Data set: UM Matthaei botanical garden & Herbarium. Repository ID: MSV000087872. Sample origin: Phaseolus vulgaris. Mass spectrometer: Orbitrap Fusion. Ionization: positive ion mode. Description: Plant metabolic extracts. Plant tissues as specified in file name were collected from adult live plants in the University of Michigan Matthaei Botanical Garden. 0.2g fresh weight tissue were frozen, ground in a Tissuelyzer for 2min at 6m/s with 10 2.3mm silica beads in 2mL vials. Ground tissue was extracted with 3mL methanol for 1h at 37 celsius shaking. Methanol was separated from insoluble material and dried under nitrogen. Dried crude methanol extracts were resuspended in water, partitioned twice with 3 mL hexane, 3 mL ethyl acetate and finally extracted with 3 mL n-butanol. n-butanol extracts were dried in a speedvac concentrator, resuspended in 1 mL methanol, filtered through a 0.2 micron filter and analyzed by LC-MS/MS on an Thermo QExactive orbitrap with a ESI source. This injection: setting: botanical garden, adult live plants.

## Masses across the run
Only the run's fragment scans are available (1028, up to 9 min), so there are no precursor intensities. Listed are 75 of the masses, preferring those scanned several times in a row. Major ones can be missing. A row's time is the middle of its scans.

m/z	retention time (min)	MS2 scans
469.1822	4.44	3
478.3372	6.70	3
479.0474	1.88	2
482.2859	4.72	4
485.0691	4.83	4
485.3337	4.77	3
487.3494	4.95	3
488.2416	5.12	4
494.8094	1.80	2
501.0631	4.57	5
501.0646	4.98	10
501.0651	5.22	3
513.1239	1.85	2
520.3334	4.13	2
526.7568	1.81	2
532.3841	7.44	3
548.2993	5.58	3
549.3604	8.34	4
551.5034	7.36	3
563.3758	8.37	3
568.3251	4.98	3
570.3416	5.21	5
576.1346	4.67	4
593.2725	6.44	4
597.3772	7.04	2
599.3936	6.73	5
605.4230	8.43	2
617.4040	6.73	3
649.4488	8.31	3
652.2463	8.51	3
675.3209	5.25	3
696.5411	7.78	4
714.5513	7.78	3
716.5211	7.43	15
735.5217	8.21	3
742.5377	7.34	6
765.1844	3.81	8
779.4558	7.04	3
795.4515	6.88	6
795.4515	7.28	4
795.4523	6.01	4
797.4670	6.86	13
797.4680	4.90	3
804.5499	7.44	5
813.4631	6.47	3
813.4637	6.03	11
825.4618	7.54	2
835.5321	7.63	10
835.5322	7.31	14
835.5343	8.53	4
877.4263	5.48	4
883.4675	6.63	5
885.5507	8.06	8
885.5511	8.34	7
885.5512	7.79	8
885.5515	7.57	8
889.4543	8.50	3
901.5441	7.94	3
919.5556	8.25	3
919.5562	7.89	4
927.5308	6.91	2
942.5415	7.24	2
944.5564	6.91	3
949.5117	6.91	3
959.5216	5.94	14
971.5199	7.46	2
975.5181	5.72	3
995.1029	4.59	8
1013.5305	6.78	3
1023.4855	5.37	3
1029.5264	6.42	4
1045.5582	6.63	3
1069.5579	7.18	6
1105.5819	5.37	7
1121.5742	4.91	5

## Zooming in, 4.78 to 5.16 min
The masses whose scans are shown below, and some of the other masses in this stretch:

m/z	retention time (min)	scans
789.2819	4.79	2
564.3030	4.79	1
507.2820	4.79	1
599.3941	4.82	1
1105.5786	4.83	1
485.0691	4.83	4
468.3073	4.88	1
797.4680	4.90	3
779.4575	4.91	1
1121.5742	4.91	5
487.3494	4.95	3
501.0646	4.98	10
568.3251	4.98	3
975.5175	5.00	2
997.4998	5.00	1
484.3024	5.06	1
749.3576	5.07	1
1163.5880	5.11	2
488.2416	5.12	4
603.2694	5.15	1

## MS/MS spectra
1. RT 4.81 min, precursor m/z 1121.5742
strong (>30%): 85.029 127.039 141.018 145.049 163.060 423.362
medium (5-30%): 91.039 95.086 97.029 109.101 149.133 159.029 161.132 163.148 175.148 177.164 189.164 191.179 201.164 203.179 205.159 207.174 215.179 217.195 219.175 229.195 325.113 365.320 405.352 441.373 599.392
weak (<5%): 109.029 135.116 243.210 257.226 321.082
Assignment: Ion C54H89O24+, likely [M+H]+ of C54H88O24; structure open. Class: Prenol lipids.
Fragment ions: 85.029 C4H5O2+ | 91.039 C3H7O3+ | 95.086 C7H11+ | 97.029 C5H5O2+ | 109.029 C6H5O2+ | 109.101 C8H13+ | 127.039 C6H7O3+ | 135.116 C10H15+ | 141.018 C6H5O4+ | 145.049 C6H9O4+ | 149.133 C11H17+ | 159.029 C6H7O5+ | 161.132 C12H17+ | 163.060 C6H11O5+ | 163.148 C12H19+ | 175.148 C13H19+ | 177.164 C13H21+ | 189.164 C14H21+ | 191.179 C14H23+ | 201.164 C15H21+ | 203.179 C15H23+ | 205.159 C14H21O+ | 207.174 C14H23O+ | 215.179 C16H23+ | 217.195 C16H25+ | 219.175 C15H23O+ | 229.195 C17H25+ | 243.210 C18H27+ | 257.226 C19H29+ | 321.082 C12H17O10+ | 325.113 C12H21O10+ | 365.320 C27H41+ | 405.352 C30H45+ | 423.362 C30H47O+ | 441.373 C30H49O2+

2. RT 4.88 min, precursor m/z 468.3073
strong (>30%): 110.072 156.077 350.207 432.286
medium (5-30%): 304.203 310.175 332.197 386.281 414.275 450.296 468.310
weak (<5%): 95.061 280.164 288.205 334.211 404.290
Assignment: Ion C24H42N3O6+, likely [M+H]+ of C24H41N3O6; structure open.
Fragment ions: 110.072 C5H8N3+ | 156.077 C6H10N3O2+ | 280.164 C14H22N3O3+ | 304.203 C17H26N3O2+ | 310.175 C15H24N3O4+ | 334.211 C18H28N3O3+ | 350.207 C18H28N3O4+ | 386.281 C23H36N3O2+ | 414.275 C24H36N3O3+ (3 H2O lost) | 432.286 C24H38N3O4+ (2 H2O lost) | 450.296 C24H40N3O5+ (H2O lost) | 468.310 C24H42N3O6+ precursor

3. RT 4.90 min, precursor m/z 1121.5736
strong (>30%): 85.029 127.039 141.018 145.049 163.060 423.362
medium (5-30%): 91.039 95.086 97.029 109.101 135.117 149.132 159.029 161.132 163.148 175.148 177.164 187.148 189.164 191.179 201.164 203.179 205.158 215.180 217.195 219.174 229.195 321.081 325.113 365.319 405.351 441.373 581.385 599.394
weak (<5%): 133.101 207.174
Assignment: Ion C54H89O24+, likely [M+H]+ of C54H88O24; structure open. Class: Prenol lipids.
Fragment ions: 85.029 C4H5O2+ | 91.039 C3H7O3+ | 95.086 C7H11+ | 97.029 C5H5O2+ | 109.101 C8H13+ | 127.039 C6H7O3+ | 133.101 C10H13+ | 135.117 C10H15+ | 141.018 C6H5O4+ | 145.049 C6H9O4+ | 149.132 C11H17+ | 159.029 C6H7O5+ | 161.132 C12H17+ | 163.060 C6H11O5+ | 163.148 C12H19+ | 175.148 C13H19+ | 177.164 C13H21+ | 187.148 C14H19+ | 189.164 C14H21+ | 191.179 C14H23+ | 201.164 C15H21+ | 203.179 C15H23+ | 205.158 C14H21O+ | 207.174 C14H23O+ | 215.180 C16H23+ | 217.195 C16H25+ | 219.174 C15H23O+ | 229.195 C17H25+ | 321.081 C12H17O10+ | 325.113 C12H21O10+ | 365.319 C27H41+ | 405.351 C30H45+ | 423.362 C30H47O+ | 441.373 C30H49O2+

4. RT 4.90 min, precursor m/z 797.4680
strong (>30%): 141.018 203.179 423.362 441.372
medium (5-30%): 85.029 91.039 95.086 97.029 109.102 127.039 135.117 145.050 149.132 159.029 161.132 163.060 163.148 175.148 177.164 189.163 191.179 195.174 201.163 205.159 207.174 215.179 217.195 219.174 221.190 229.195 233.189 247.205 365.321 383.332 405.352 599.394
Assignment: [M+H]+ of C42H68O14; a weak lead is Soyasaponin III, CC1(C)CC(O)C2(C)CCC3(C)C(=CCC4C5(C)CCC(OC6OC(C(=O)O)C(O)C(O)C6OC6OC(CO)C(O)C(O)C6O)C(C)(CO)C5CCC43C)C2C1 or something close to it.
Fragment ions: 85.029 C4H5O2+ | 91.039 C3H7O3+ | 95.086 C7H11+ | 97.029 C5H5O2+ | 109.102 C8H13+ | 127.039 C6H7O3+ | 135.117 C10H15+ | 141.018 C6H5O4+ | 145.050 C6H9O4+ | 149.132 C11H17+ | 159.029 C6H7O5+ | 161.132 C12H17+ | 163.060 C6H11O5+ | 163.148 C12H19+ | 175.148 C13H19+ | 177.164 C13H21+ | 189.163 C14H21+ | 191.179 C14H23+ | 195.174 C13H23O+ | 201.163 C15H21+ | 203.179 C15H23+ | 205.159 C14H21O+ | 207.174 C14H23O+ | 215.179 C16H23+ | 217.195 C16H25+ | 219.174 C15H23O+ | 221.190 C15H25O+ | 229.195 C17H25+ | 233.189 C16H25O+ | 247.205 C17H27O+ | 365.321 C27H41+ | 383.332 C27H43O+ | 405.352 C30H45+ | 423.362 C30H47O+ | 441.372 C30H49O2+ | 599.394 C36H55O7+
Ranked candidates for C42H68O14 [M+H]+: Soyasaponin III, CC1(C)CC(O)C2(C)CCC3(C)C(=CCC4C5(C)CCC(OC6OC(C(=O)O)C(O)C(O)C6OC6OC(CO)C(O)C(O)C6O)C(C)(CO)C5CCC43C)C2C1 (0.29) | other (0.71)

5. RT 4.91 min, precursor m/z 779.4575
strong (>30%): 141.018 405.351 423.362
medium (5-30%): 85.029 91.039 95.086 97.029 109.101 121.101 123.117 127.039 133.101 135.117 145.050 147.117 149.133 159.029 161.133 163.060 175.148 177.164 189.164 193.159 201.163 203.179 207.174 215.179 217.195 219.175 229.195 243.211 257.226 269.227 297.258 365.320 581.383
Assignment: Appears at about the same time as scan 4, and together they fit one molecule, C42H68O14, as [M+H]+ there and [M+H-H2O]+ here. The ion is then C42H67O13+.
Fragment ions: 85.029 C4H5O2+ | 91.039 C3H7O3+ | 95.086 C7H11+ | 97.029 C5H5O2+ | 109.101 C8H13+ | 121.101 C9H13+ | 123.117 C9H15+ | 127.039 C6H7O3+ | 133.101 C10H13+ | 135.117 C10H15+ | 141.018 C6H5O4+ | 145.050 C6H9O4+ | 147.117 C11H15+ | 149.133 C11H17+ | 159.029 C6H7O5+ | 161.133 C12H17+ | 163.060 C6H11O5+ | 175.148 C13H19+ | 177.164 C13H21+ | 189.164 C14H21+ | 193.159 C13H21O+ | 201.163 C15H21+ | 203.179 C15H23+ | 207.174 C14H23O+ | 215.179 C16H23+ | 217.195 C16H25+ | 219.175 C15H23O+ | 229.195 C17H25+ | 243.211 C18H27+ | 257.226 C19H29+ | 269.227 C20H29+ | 297.258 C22H33+ | 365.320 C27H41+ | 405.351 C30H45+ | 423.362 C30H47O+ | 581.383 C36H53O6+

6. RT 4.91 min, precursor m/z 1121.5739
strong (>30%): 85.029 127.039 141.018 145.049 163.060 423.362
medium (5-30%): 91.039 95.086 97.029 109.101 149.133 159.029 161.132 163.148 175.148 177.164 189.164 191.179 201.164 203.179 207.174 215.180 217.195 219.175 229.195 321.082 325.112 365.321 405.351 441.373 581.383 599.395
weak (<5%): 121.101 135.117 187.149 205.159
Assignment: Ion C54H89O24+, likely [M+H]+ of C54H88O24; structure open. Class: Prenol lipids.
Fragment ions: 85.029 C4H5O2+ | 91.039 C3H7O3+ | 95.086 C7H11+ | 97.029 C5H5O2+ | 109.101 C8H13+ | 121.101 C9H13+ | 127.039 C6H7O3+ | 135.117 C10H15+ | 141.018 C6H5O4+ | 145.049 C6H9O4+ | 149.133 C11H17+ | 159.029 C6H7O5+ | 161.132 C12H17+ | 163.060 C6H11O5+ | 163.148 C12H19+ | 175.148 C13H19+ | 177.164 C13H21+ | 187.149 C14H19+ | 189.164 C14H21+ | 191.179 C14H23+ | 201.164 C15H21+ | 203.179 C15H23+ | 205.159 C14H21O+ | 207.174 C14H23O+ | 215.180 C16H23+ | 217.195 C16H25+ | 219.175 C15H23O+ | 229.195 C17H25+ | 321.082 C12H17O10+ | 325.112 C12H21O10+ | 365.321 C27H41+ | 405.351 C30H45+ | 423.362 C30H47O+ | 441.373 C30H49O2+

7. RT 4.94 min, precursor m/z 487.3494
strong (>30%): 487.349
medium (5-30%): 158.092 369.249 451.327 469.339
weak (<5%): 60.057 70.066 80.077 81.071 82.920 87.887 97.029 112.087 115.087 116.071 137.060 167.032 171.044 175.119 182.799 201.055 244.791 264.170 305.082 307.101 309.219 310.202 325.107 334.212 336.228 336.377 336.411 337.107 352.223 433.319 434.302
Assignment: Ion C24H47N4O6+, likely [M+H]+ of C24H46N4O6; structure open. Class: Carboxylic acids and derivatives.
Fragment ions: 70.066 C4H8N+ | 81.071 C6H9+ | 97.029 C5H5O2+ | 112.087 C5H10N3+ | 115.087 C5H11N2O+ | 116.071 C5H10NO2+ | 158.092 C6H12N3O2+ | 171.044 C11H7O2+ | 175.119 C6H15N4O2+ | 201.055 C12H9O3+ | 264.170 C14H22N3O2+ | 309.219 C17H29N2O3+ | 310.202 C17H28NO4+ | 352.223 C20H32O5+• | 369.249 C18H33N4O4+ | 433.319 C24H41N4O3+ (3 H2O lost) | 434.302 C24H40N3O4+ (2 H2O + NH3 lost) | 451.327 C24H43N4O4+ (2 H2O lost) | 469.339 C24H45N4O5+ (H2O lost) | 487.349 C24H47N4O6+ precursor

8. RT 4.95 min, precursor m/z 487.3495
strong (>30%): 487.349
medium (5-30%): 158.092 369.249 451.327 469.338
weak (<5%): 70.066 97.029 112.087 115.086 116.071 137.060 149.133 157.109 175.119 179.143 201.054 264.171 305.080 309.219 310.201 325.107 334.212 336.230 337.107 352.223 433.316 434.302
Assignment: Ion C24H47N4O6+, likely [M+H]+ of C24H46N4O6; structure open. Class: Carboxylic acids and derivatives.
Fragment ions: 70.066 C4H8N+ | 97.029 C5H5O2+ | 112.087 C5H10N3+ | 115.086 C5H11N2O+ | 116.071 C5H10NO2+ | 137.060 C8H9O2+ | 157.109 C6H13N4O+ | 158.092 C6H12N3O2+ | 175.119 C6H15N4O2+ | 201.054 C12H9O3+ | 309.219 C17H29N2O3+ | 310.201 C17H28NO4+ | 352.223 C20H32O5+• | 369.249 C18H33N4O4+ | 433.316 C24H41N4O3+ (3 H2O lost) | 434.302 C24H40N3O4+ (2 H2O + NH3 lost) | 451.327 C24H43N4O4+ (2 H2O lost) | 469.338 C24H45N4O5+ (H2O lost) | 487.349 C24H47N4O6+ precursor

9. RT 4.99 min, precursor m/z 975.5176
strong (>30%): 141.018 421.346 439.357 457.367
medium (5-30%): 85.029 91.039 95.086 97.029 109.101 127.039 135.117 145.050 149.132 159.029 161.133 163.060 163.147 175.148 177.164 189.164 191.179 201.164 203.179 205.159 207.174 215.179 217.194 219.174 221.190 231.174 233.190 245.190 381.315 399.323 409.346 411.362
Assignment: Ion C48H79O20+, likely [M+H]+ of C48H78O20; structure open.
Fragment ions: 85.029 C4H5O2+ | 91.039 C3H7O3+ | 95.086 C7H11+ | 97.029 C5H5O2+ | 109.101 C8H13+ | 127.039 C6H7O3+ | 135.117 C10H15+ | 141.018 C6H5O4+ | 145.050 C6H9O4+ | 149.132 C11H17+ | 159.029 C6H7O5+ | 161.133 C12H17+ | 163.060 C6H11O5+ | 163.147 C12H19+ | 175.148 C13H19+ | 177.164 C13H21+ | 189.164 C14H21+ | 191.179 C14H23+ | 201.164 C15H21+ | 203.179 C15H23+ | 205.159 C14H21O+ | 207.174 C14H23O+ | 215.179 C16H23+ | 217.194 C16H25+ | 219.174 C15H23O+ | 221.190 C15H25O+ | 231.174 C16H23O+ | 233.190 C16H25O+ | 245.190 C17H25O+ | 381.315 C27H41O+ | 409.346 C29H45O+ | 411.362 C29H47O+ | 421.346 C30H45O+ | 439.357 C30H47O2+ | 457.367 C30H49O3+

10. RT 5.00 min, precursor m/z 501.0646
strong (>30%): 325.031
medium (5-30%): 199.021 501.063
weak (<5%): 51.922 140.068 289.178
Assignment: Ion C21H18NaO13+, likely [M+Na]+ of C21H18O13; structure open.
Fragment ions: 199.021 C6H8NaO6+ | 325.031 C15H10NaO7+ | 501.063 C21H18NaO13+ precursor
Ranked candidates for C21H18O13 [M+Na]+: Quercetin-3-O-glucuronide, O=C(O)C1OC(Oc2c(-c3ccc(O)c(O)c3)oc3cc(O)cc(O)c3c2=O)C(O)C(O)C1O (0.17) | O=C(O)C1OC(Oc2cc(O)cc3oc(-c4ccc(O)c(O)c4)c(O)c(=O)c23)C(O)C(O)C1O (0.05) | other (0.78)

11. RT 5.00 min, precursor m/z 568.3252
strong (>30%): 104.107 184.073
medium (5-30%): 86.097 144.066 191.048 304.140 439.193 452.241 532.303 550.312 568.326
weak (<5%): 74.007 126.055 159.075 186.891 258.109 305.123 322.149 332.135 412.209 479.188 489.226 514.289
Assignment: Tentatively the lipid PC 18:1;O2 (C26H50NO10P, [M+H]+).
Fragment ions: 86.097 C5H12N+ | 104.107 C5H14NO+ | 126.055 C6H8NO2+ | 144.066 C6H10NO3+ | 184.073 C5H15NO4P+ | 304.140 C13H22NO7+ | 452.241 C20H39NO8P+ | 532.303 C26H47NO8P+ (2 H2O lost) | 550.312 C26H49NO9P+ (H2O lost) | 568.326 C26H51NO10P+ precursor

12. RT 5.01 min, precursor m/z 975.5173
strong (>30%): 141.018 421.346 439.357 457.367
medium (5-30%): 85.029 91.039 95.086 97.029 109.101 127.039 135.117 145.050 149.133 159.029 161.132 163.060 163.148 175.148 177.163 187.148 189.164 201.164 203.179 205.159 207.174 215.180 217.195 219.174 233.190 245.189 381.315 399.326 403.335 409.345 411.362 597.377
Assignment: Ion C48H79O20+, likely [M+H]+ of C48H78O20; structure open.
Fragment ions: 85.029 C4H5O2+ | 91.039 C3H7O3+ | 95.086 C7H11+ | 97.029 C5H5O2+ | 109.101 C8H13+ | 127.039 C6H7O3+ | 135.117 C10H15+ | 141.018 C6H5O4+ | 145.050 C6H9O4+ | 149.133 C11H17+ | 159.029 C6H7O5+ | 161.132 C12H17+ | 163.060 C6H11O5+ | 163.148 C12H19+ | 175.148 C13H19+ | 177.163 C13H21+ | 187.148 C14H19+ | 189.164 C14H21+ | 201.164 C15H21+ | 203.179 C15H23+ | 205.159 C14H21O+ | 207.174 C14H23O+ | 215.180 C16H23+ | 217.195 C16H25+ | 219.174 C15H23O+ | 233.190 C16H25O+ | 245.189 C17H25O+ | 381.315 C27H41O+ | 399.326 C27H43O2+ | 403.335 C30H43+ | 409.345 C29H45O+ | 411.362 C29H47O+ | 421.346 C30H45O+ | 439.357 C30H47O2+ | 457.367 C30H49O3+ | 597.377 C36H53O7+

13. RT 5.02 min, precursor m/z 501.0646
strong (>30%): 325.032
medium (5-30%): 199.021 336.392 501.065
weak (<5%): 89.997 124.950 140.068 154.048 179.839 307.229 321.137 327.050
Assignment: Ion C21H18NaO13+, likely [M+Na]+ of C21H18O13; structure open.
Fragment ions: 199.021 C6H8NaO6+ | 325.032 C15H10NaO7+ | 501.065 C21H18NaO13+ precursor
Ranked candidates for C21H18O13 [M+Na]+: Quercetin-3-O-glucuronide, O=C(O)C1OC(Oc2c(-c3ccc(O)c(O)c3)oc3cc(O)cc(O)c3c2=O)C(O)C(O)C1O (0.17) | O=C(O)C1OC(Oc2cc(O)cc3oc(-c4ccc(O)c(O)c4)c(O)c(=O)c23)C(O)C(O)C1O (0.05) | other (0.78)

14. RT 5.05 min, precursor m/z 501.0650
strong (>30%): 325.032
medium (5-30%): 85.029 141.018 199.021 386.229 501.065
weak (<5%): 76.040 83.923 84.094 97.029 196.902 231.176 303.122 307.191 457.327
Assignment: Ion C21H18NaO13+, likely [M+Na]+ of C21H18O13; structure open.
Fragment ions: 85.029 C4H5O2+ | 97.029 C5H5O2+ | 141.018 C6H5O4+ | 199.021 C6H8NaO6+ | 325.032 C15H10NaO7+ | 501.065 C21H18NaO13+ precursor
Ranked candidates for C21H18O13 [M+Na]+: Quercetin-3-O-glucuronide, O=C(O)C1OC(Oc2c(-c3ccc(O)c(O)c3)oc3cc(O)cc(O)c3c2=O)C(O)C(O)C1O (0.17) | O=C(O)C1OC(Oc2cc(O)cc3oc(-c4ccc(O)c(O)c4)c(O)c(=O)c23)C(O)C(O)C1O (0.05) | other (0.78)

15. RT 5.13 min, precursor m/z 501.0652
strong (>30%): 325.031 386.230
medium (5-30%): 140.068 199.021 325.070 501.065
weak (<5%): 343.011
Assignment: Ion C21H18NaO13+, likely [M+Na]+ of C21H18O13; structure open.
Fragment ions: 199.021 C6H8NaO6+ | 325.031 C15H10NaO7+ | 501.065 C21H18NaO13+ precursor
Ranked candidates for C21H18O13 [M+Na]+: Quercetin-3-O-glucuronide, O=C(O)C1OC(Oc2c(-c3ccc(O)c(O)c3)oc3cc(O)cc(O)c3c2=O)C(O)C(O)C1O (0.17) | O=C(O)C1OC(Oc2cc(O)cc3oc(-c4ccc(O)c(O)c4)c(O)c(=O)c23)C(O)C(O)C1O (0.05) | other (0.78)

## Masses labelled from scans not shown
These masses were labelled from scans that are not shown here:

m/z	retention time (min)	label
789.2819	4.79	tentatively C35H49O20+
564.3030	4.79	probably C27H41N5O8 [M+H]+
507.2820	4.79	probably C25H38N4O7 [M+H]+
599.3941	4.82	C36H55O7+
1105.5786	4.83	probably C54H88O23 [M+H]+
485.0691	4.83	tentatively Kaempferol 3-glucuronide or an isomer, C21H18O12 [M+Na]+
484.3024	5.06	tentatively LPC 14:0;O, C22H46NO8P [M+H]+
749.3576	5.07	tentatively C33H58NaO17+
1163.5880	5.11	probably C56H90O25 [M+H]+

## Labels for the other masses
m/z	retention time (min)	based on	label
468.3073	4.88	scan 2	probably C24H41N3O6 [M+H]+
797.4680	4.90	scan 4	tentatively Soyasaponin III or an isomer, C42H68O14 [M+H]+
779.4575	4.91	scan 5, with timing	probably [M+H-H2O]+ of the molecule that gives 797.4680 (tentatively Soyasaponin III or an isomer)
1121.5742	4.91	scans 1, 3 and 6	probably C54H88O24 [M+H]+
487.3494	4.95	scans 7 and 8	probably C24H46N4O6 [M+H]+
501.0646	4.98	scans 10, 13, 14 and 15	probably C21H18O13 [M+Na]+
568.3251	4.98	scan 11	tentatively PC 18:1;O2, C26H50NO10P [M+H]+
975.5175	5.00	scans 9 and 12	probably C48H78O20 [M+H]+
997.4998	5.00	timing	probably [M+Na]+ of the molecule that gives 975.5175 (C48H78O20)
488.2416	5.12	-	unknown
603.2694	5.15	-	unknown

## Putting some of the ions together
- At 4.90 min, 2 masses probably come from one molecule, tentatively Soyasaponin III or an isomer (C42H68O14): 797.4680 [M+H]+ and 779.4575 [M+H-H2O]+.
- At 5.00 min, 2 masses probably come from one molecule, C48H78O20: 975.5175 [M+H]+ and 997.4998 [M+Na]+.